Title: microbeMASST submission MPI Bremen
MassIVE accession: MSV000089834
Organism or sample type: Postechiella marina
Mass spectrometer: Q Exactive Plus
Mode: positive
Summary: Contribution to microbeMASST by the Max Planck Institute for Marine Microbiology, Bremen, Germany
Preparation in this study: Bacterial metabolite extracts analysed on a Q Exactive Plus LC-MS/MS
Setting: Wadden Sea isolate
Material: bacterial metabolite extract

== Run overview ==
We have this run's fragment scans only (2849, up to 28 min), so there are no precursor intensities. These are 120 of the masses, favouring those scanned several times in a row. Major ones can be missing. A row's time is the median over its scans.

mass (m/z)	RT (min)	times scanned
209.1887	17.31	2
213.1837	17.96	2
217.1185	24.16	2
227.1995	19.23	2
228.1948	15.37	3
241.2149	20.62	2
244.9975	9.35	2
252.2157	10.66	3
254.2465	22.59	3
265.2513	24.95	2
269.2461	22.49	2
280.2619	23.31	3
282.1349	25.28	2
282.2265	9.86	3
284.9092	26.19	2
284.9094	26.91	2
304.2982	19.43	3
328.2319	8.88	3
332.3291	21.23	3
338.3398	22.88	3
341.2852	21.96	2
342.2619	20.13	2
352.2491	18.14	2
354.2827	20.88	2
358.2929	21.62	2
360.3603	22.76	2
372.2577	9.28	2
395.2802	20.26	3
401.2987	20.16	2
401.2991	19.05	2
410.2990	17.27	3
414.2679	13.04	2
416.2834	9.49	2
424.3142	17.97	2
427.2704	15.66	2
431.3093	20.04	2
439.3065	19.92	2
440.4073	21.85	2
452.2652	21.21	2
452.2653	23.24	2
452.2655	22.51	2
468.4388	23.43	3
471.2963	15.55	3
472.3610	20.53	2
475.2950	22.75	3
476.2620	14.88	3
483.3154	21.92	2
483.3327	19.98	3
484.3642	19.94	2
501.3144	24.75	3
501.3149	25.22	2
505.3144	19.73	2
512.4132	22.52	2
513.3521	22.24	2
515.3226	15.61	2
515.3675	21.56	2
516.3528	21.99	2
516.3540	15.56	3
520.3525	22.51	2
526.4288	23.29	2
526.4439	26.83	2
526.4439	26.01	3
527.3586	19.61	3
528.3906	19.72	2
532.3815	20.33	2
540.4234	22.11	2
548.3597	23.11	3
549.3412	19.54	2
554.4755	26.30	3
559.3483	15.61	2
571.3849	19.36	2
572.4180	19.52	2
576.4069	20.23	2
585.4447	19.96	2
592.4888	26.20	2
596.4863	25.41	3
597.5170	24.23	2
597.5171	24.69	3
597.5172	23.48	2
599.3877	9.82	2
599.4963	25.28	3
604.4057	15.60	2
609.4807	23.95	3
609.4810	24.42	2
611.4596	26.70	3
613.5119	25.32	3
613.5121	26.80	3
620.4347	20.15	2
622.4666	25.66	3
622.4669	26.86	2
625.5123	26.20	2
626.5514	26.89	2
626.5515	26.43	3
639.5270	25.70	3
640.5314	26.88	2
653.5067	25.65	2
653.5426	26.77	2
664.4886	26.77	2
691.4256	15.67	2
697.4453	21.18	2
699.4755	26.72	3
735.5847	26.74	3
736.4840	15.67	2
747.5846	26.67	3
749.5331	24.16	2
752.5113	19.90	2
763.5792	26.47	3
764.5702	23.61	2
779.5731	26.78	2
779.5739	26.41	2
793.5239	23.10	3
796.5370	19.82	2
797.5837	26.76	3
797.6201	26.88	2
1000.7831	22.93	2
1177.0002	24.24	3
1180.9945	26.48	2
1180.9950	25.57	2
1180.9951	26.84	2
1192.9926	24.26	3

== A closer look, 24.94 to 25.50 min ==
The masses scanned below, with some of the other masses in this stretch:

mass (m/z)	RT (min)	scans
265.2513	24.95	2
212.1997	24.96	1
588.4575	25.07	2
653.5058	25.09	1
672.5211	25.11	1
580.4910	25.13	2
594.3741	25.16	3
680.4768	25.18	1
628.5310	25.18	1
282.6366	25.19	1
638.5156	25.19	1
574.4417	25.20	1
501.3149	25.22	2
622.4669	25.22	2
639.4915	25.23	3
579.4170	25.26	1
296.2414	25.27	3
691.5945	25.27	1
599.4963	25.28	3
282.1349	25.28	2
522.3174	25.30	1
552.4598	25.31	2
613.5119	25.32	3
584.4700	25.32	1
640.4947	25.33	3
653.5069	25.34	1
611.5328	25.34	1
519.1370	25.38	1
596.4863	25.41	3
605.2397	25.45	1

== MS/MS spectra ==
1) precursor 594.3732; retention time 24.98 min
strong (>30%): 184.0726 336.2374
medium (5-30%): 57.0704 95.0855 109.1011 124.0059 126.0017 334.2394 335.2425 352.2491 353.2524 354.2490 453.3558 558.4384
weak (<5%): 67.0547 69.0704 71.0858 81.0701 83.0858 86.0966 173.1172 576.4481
Tentative composition C29H57NO9P+. Likely class: Glycerophospholipids.
Peaks:
  453.3558 = C27H49O5+
  352.2491 = C20H34NO4+
  336.2374 = C16H34NO6+
  335.2425 = C17H35O6+
  184.0726 = C5H15NO4P+
  109.1011 = C8H13+
  95.0855 = C7H11+
  86.0966 = C5H12N+
  57.0704 = C4H9+

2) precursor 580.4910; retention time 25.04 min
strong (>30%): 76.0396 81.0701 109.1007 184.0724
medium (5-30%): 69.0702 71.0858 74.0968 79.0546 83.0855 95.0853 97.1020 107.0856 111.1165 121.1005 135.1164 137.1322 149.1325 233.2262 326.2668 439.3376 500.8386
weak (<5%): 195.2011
By mass alone: 149.1325 C11H17+, 137.1322 C10H17+, 135.1164 C10H15+, 121.1005 C9H13+, 111.1165 C8H15+, 109.1007 C8H13+, 107.0856 C8H11+, 95.0853 C7H11+, 83.0855 C6H11+, 81.0701 C6H9+, 79.0546 C6H7+, 76.0396 C2H6NO2+, 74.0968 C4H12N+, 71.0858 C5H11+, 69.0702 C5H9+.

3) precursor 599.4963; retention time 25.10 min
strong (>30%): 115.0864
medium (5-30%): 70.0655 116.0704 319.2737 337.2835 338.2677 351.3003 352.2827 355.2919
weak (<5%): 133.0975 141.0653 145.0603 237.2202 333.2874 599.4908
Ion C34H67N2O6+, likely [M+H]+ of C34H66N2O6; structure open. Likely class: Carboxylic acids and derivatives.
Peaks:
  352.2827 = C21H38NO3+
  351.3003 = C21H39N2O2+
  338.2677 = C20H36NO3+
  337.2835 = C20H37N2O2+
  319.2737 = C20H35N2O+
  116.0704 = C5H10NO2+
  115.0864 = C5H11N2O+
  70.0655 = C4H8N+

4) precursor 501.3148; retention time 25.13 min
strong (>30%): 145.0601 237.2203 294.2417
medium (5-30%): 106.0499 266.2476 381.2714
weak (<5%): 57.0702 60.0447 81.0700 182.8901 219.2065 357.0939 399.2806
Ion C25H45N2O8+, likely [M+H]+ of C25H44N2O8; structure open.
Peaks:
  294.2417 = C18H32NO2+
  266.2476 = C17H32NO+
  237.2203 = C16H29O+
  145.0601 = C5H9N2O3+
  106.0499 = C3H8NO3+

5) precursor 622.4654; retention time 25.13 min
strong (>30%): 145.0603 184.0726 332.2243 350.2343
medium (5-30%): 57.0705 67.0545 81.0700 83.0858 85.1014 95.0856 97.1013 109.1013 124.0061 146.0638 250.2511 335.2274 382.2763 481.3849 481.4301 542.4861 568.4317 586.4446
By mass alone: 145.0603 C5H9N2O3+, 109.1013 C8H13+, 97.1013 C7H13+, 95.0856 C7H11+, 85.1014 C6H13+, 83.0858 C6H11+, 81.0700 C6H9+, 67.0545 C5H7+, 57.0705 C4H9+.

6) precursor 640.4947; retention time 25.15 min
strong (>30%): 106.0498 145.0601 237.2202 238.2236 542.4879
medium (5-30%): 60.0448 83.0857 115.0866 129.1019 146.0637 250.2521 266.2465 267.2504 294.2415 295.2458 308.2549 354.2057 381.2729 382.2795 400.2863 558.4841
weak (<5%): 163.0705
[M+H]+ of C36H66N2O7; a weak lead is CCCC=CC(CCCCCCC(=O)NCC(=O)NC(CO)C(=O)O)OC(=O)CCCCCCCCCCCCCCCCC or something close to it. Likely class: Carboxylic acids and derivatives. The selected precursor is its M+1 isotope peak.

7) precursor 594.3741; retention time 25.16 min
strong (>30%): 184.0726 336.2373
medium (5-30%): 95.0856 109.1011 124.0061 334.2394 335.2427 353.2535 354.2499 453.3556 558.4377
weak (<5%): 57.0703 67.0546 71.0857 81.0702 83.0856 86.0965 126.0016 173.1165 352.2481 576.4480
Tentative composition C29H57NO9P+. Likely class: Glycerophospholipids.
Peaks:
  453.3556 = C27H49O5+
  352.2481 = C20H34NO4+
  336.2373 = C16H34NO6+
  335.2427 = C17H35O6+
  184.0726 = C5H15NO4P+
  109.1011 = C8H13+
  95.0856 = C7H11+
  81.0702 = C6H9+

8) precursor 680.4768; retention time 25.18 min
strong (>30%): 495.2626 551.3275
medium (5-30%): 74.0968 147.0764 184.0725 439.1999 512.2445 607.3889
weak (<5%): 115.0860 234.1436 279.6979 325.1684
Ion formula C42H67NO4P+; adduct and structure open. This ion alone may not settle the call.

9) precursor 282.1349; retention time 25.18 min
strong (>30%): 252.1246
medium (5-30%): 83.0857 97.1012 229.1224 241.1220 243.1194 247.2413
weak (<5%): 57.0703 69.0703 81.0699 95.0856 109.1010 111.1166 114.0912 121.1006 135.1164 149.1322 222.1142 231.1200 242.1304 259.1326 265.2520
Mass differences fit CH2O to 252.1246. By mass alone: 97.1012 C7H13+, 83.0857 C6H11+.

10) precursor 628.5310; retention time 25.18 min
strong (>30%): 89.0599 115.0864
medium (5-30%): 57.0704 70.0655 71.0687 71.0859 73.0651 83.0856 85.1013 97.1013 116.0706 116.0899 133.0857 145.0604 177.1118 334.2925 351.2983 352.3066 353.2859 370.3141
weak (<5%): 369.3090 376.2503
Tentative composition C36H71N2O6+. The selected precursor is its M+1 isotope peak.

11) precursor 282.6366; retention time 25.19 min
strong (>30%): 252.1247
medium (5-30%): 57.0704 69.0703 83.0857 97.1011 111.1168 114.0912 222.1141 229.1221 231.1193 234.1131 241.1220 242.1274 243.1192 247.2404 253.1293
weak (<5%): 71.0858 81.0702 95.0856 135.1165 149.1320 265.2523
By mass alone: 69.0703 C5H9+, 57.0704 C4H9+.

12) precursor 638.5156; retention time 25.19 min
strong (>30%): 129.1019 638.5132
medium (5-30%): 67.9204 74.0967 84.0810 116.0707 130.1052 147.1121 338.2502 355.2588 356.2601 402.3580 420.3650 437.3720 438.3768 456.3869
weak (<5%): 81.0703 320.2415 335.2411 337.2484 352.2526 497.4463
Tentative composition C37H69N2O6+. The selected precursor is its M+1 isotope peak.

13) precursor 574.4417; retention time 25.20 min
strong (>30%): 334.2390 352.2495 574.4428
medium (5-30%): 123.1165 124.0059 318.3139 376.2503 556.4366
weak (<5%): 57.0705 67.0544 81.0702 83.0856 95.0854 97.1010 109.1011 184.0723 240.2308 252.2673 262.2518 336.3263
Ion formula C33H61NNaO5+; adduct and structure open. This ion alone may not settle the call.

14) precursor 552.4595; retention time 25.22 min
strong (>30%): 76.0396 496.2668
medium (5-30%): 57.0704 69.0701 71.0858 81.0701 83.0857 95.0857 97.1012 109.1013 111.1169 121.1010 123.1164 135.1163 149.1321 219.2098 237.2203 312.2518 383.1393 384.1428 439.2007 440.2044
Ion C33H62NO5+, likely [M+H]+ of C33H61NO5; structure open. Likely class: Carboxylic acids and derivatives.
Peaks:
  312.2518 = C18H34NO3+
  237.2203 = C16H29O+
  219.2098 = C16H27+
  149.1321 = C11H17+
  135.1163 = C10H15+
  123.1164 = C9H15+
  121.1010 = C9H13+
  111.1169 = C8H15+
  109.1013 = C8H13+
  97.1012 = C7H13+
  95.0857 = C7H11+
  83.0857 = C6H11+
  81.0701 = C6H9+
  76.0396 = C2H6NO2+
  71.0858 = C5H11+
  69.0701 = C5H9+
  57.0704 = C4H9+
Candidates for C33H61NO5 [M+H]+, with the chance of each:
  CC(C)CCCCCCCC=CCCC(=O)OC(CCCCCCCCCCC(C)C)CC(=O)NCC(=O)O (0.18)
  2-[8-[(Z)-pentadec-9-enoyl]oxyhexadecanoylamino]acetic acid, CCCCCC=CCCCCCCCC(=O)OC(CCCCCCCC)CCCCCCC(=O)NCC(=O)O (0.06)
  2-[8-[(Z)-hexadec-9-enoyl]oxypentadecanoylamino]acetic acid, CCCCCCC=CCCCCCCCC(=O)OC(CCCCCCC)CCCCCCC(=O)NCC(=O)O (0.03)
  other (0.73)

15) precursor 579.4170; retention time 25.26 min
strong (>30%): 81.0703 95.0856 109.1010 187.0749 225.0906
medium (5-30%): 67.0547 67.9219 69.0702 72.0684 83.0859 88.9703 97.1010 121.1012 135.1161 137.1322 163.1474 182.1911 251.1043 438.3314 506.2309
Tentative composition C41H55O2+.
Peaks:
  225.0906 = C15H13O2+
  187.0749 = C12H11O2+
  163.1474 = C12H19+
  137.1322 = C10H17+
  135.1161 = C10H15+
  121.1012 = C9H13+
  109.1010 = C8H13+
  97.1010 = C7H13+
  95.0856 = C7H11+
  83.0859 = C6H11+
  81.0703 = C6H9+
  69.0702 = C5H9+
  67.0547 = C5H7+

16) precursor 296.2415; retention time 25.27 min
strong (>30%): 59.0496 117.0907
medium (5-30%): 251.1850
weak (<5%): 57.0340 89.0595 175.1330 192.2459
Ion C14H34NO5+, likely [M+NH4]+ of C14H30O5; structure open.
Peaks:
  251.1850 = C12H27O5+ (C2H7N lost)
  117.0907 = C6H13O2+
  89.0595 = C4H9O2+
  59.0496 = C3H7O+
Candidates for C14H30O5 [M+NH4]+, with the chance of each:
  CCOCC(C)OCC(C)OCC(C)OCC(C)O (0.27)
  2-[2-[2-(2-ethoxypropoxy)propoxy]propoxy]propan-1-ol, CCOC(C)COC(C)COC(C)COC(C)CO (0.08)
  CCOCCCOCCCOCCCOCCCO (in silico) (0.03)
  other (0.62)

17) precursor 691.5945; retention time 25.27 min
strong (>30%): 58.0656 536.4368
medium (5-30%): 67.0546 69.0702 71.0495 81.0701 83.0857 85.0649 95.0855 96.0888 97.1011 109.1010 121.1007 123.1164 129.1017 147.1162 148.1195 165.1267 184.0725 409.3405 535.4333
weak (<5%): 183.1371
Ion formula C42H79N2O5+; adduct and structure open. A better scan would help confirm this.
Peaks:
  535.4333 = C33H59O5+
  409.3405 = C24H45N2O3+
  183.1371 = C11H19O2+
  165.1267 = C11H17O+
  147.1162 = C11H15+
  129.1017 = C6H13N2O+
  123.1164 = C9H15+
  121.1007 = C9H13+
  109.1010 = C8H13+
  97.1011 = C7H13+
  95.0855 = C7H11+
  85.0649 = C5H9O+
  83.0857 = C6H11+
  81.0701 = C6H9+
  71.0495 = C4H7O+
  69.0702 = C5H9+
  67.0546 = C5H7+
  58.0656 = C3H8N+

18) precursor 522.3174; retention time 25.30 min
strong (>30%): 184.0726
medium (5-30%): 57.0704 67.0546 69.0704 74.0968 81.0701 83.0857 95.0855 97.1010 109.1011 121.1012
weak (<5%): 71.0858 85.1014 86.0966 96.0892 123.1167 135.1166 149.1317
Tentative composition C25H49NO8P+.
Peaks:
  184.0726 = C5H15NO4P+
  121.1012 = C9H13+
  109.1011 = C8H13+
  97.1010 = C7H13+
  95.0855 = C7H11+
  83.0857 = C6H11+
  81.0701 = C6H9+
  74.0968 = C4H12N+
  69.0704 = C5H9+
  67.0546 = C5H7+
  57.0704 = C4H9+

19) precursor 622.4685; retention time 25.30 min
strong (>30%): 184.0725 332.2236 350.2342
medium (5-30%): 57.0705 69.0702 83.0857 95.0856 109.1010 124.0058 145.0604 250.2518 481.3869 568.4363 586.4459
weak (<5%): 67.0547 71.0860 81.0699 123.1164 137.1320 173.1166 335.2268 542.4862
By mass alone: 145.0604 C5H9N2O3+, 109.1010 C8H13+, 95.0856 C7H11+, 83.0857 C6H11+, 69.0702 C5H9+, 57.0705 C4H9+.

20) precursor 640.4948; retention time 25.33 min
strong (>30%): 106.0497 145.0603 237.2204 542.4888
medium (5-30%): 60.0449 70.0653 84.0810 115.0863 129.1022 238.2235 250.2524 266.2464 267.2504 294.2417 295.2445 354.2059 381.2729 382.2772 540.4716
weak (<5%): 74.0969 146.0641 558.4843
[M+H]+ of C36H66N2O7; a weak lead is CCCC=CC(CCCCCCC(=O)NCC(=O)NC(CO)C(=O)O)OC(=O)CCCCCCCCCCCCCCCCC or something close to it. Likely class: Carboxylic acids and derivatives. The selected precursor is its M+1 isotope peak.

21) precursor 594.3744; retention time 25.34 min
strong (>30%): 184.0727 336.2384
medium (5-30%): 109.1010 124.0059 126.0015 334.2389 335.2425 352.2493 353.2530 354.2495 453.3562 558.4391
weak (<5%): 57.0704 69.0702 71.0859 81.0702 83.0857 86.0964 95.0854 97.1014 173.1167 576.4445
Tentative composition C29H57NO9P+. Likely class: Glycerophospholipids.
Peaks:
  453.3562 = C27H49O5+
  352.2493 = C20H34NO4+
  336.2384 = C16H34NO6+
  335.2425 = C17H35O6+
  184.0727 = C5H15NO4P+
  109.1010 = C8H13+
  95.0854 = C7H11+
  81.0702 = C6H9+

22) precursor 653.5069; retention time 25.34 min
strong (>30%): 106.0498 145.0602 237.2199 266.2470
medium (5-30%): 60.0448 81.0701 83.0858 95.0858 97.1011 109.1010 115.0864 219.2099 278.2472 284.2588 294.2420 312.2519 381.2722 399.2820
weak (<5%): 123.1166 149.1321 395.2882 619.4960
Ion C37H69N2O7+, likely [M+H]+ of C37H68N2O7; structure open. Likely class: Carboxylic acids and derivatives.
Peaks:
  395.2882 = C22H39N2O4+
  312.2519 = C18H34NO3+
  294.2420 = C18H32NO2+
  284.2588 = C17H34NO2+
  278.2472 = C18H32NO+
  266.2470 = C17H32NO+
  237.2199 = C16H29O+
  219.2099 = C16H27+
  149.1321 = C11H17+
  145.0602 = C5H9N2O3+
  123.1166 = C9H15+
  115.0864 = C5H11N2O+
  109.1010 = C8H13+
  106.0498 = C3H8NO3+
  97.1011 = C7H13+
  95.0858 = C7H11+
  83.0858 = C6H11+
  81.0701 = C6H9+
  60.0448 = C2H6NO+
Candidates for C37H68N2O7 [M+H]+, with the chance of each:
  CC(C)CCCCCCCC=CCCC(=O)OC(CCCCCCCCCCCC(C)C)CC(=O)NCC(=O)NC(CO)C(=O)O (0.20)
  CCCCCCC=CCCCCCCCC(=O)OC(CCCCCCCC)CCCCCCC(=O)NCC(=O)NC(CO)C(=O)O (0.16)
  other (0.64)

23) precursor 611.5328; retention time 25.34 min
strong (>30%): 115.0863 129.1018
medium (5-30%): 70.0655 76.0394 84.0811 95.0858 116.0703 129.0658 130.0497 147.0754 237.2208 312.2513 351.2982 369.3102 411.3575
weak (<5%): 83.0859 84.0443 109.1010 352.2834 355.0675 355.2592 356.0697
[M+H]+ of C36H70N2O5; a weak lead is 5-amino-2-(9-undecanoyloxyicosanoylamino)pentanoic acid, CCCCCCCCCCCC(CCCCCCCC(=O)NC(CCCN)C(=O)O)OC(=O)CCCCCCCCCC or something close to it. Likely class: Carboxylic acids and derivatives.
Peaks:
  411.3575 = C24H47N2O3+
  369.3102 = C21H41N2O3+
  355.2592 = C19H35N2O4+
  352.2834 = C21H38NO3+
  237.2208 = C16H29O+
  147.0754 = C5H11N2O3+
  130.0497 = C5H8NO3+
  129.1018 = C6H13N2O+
  129.0658 = C5H9N2O2+
  116.0703 = C5H10NO2+
  115.0863 = C5H11N2O+
  109.1010 = C8H13+
  95.0858 = C7H11+
  84.0811 = C5H10N+
  84.0443 = C4H6NO+
  83.0859 = C6H11+
  76.0394 = C2H6NO2+
  70.0655 = C4H8N+

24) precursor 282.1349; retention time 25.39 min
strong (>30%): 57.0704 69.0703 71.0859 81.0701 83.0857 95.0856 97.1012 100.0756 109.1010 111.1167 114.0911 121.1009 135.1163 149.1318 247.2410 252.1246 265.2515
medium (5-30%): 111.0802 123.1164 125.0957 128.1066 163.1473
Mass differences fit CH2O to 252.1246. By mass alone: 163.1473 C12H19+, 149.1318 C11H17+, 135.1163 C10H15+, 128.1066 C7H14NO+, 125.0957 C8H13O+, 123.1164 C9H15+, 121.1009 C9H13+, 114.0911 C6H12NO+, 111.1167 C8H15+, 111.0802 C7H11O+, 109.1010 C8H13+, 100.0756 C5H10NO+, 97.1012 C7H13+, 95.0856 C7H11+, 83.0857 C6H11+, 81.0701 C6H9+, 71.0859 C5H11+, 69.0703 C5H9+, 57.0704 C4H9+.

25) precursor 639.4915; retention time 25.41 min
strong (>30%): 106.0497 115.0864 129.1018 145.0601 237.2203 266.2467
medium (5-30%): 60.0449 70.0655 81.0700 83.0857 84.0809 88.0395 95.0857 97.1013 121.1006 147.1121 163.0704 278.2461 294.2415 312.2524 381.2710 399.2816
Ion C36H67N2O7+, likely [M+H]+ of C36H66N2O7; structure open. Likely class: Carboxylic acids and derivatives.
Peaks:
  312.2524 = C18H34NO3+
  294.2415 = C18H32NO2+
  266.2467 = C17H32NO+
  237.2203 = C16H29O+
  163.0704 = C5H11N2O4+
  147.1121 = C6H15N2O2+
  145.0601 = C5H9N2O3+
  129.1018 = C6H13N2O+
  121.1006 = C9H13+
  115.0864 = C5H11N2O+
  106.0497 = C3H8NO3+
  97.1013 = C7H13+
  95.0857 = C7H11+
  88.0395 = C3H6NO2+
  84.0809 = C5H10N+
  83.0857 = C6H11+
  81.0700 = C6H9+
  70.0655 = C4H8N+
  60.0449 = C2H6NO+
Candidates for C36H66N2O7 [M+H]+, with the chance of each:
  CC(C)CCCCCCCC=CCCC(=O)OC(CCCCCCCCCCC(C)C)CC(=O)NCC(=O)NC(CO)C(=O)O (0.19)
  CCCCCC=CCCCCCCCC(=O)OC(CCCCCCCC)CCCCCCC(=O)NCC(=O)NC(CO)C(=O)O (0.12)
  other (0.69)

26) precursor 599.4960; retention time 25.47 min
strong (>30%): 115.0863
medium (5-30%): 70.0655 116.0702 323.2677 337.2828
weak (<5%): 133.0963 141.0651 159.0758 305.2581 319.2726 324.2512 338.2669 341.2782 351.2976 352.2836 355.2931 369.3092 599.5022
Ion C34H67N2O6+, likely [M+H]+ of C34H66N2O6; structure open. Likely class: Carboxylic acids and derivatives.
Peaks:
  599.5022 = precursor
  323.2677 = C19H35N2O2+
  305.2581 = C19H33N2O+
  133.0963 = C5H13N2O2+
  116.0702 = C5H10NO2+
  115.0863 = C5H11N2O+
  70.0655 = C4H8N+

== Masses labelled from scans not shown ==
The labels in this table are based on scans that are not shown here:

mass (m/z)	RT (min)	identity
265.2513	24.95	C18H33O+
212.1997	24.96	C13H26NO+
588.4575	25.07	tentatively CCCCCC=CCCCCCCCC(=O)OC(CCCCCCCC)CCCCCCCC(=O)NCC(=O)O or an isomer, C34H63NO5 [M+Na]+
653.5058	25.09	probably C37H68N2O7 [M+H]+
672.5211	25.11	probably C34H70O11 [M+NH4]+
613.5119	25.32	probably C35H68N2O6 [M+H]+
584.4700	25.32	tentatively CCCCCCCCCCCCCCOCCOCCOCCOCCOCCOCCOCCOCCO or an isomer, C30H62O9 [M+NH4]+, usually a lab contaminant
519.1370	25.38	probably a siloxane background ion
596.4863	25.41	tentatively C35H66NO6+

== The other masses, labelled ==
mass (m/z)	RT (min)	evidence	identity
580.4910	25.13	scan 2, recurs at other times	unknown (perhaps background, or a peak's tail)
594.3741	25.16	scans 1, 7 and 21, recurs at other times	tentatively C29H57NO9P+ (perhaps background, or a peak's tail)
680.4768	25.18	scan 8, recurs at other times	probably C42H67NO4P+ (perhaps background, or a peak's tail)
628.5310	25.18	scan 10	perhaps an isotope peak of C36H71N2O6+
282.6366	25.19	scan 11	unknown
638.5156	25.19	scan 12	perhaps an isotope peak of C37H69N2O6+
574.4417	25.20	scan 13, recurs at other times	probably C33H61NNaO5+ (perhaps background, or a peak's tail)
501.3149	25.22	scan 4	probably C25H44N2O8 [M+H]+
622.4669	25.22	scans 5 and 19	unknown
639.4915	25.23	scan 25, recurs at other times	probably C36H66N2O7 [M+H]+ (perhaps background, or a peak's tail)
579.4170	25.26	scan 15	tentatively C41H55O2+
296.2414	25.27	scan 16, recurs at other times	probably C14H30O5 [M+NH4]+ (perhaps background, or a peak's tail)
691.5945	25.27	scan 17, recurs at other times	probably C42H79N2O5+ (perhaps background, or a peak's tail)
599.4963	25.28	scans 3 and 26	probably C34H66N2O6 [M+H]+
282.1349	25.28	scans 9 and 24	unknown
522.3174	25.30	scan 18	tentatively C25H49NO8P+
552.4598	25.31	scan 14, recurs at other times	probably C33H61NO5 [M+H]+ (perhaps background, or a peak's tail)
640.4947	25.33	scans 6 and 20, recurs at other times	perhaps an isotope peak of C36H67N2O7+ (perhaps background, or a peak's tail)
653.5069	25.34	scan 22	probably C37H68N2O7 [M+H]+
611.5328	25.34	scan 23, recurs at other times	tentatively 5-amino-2-(9-undecanoyloxyicosanoylamino)pentanoic acid or an isomer, C36H70N2O5 [M+H]+ (perhaps background, or a peak's tail)
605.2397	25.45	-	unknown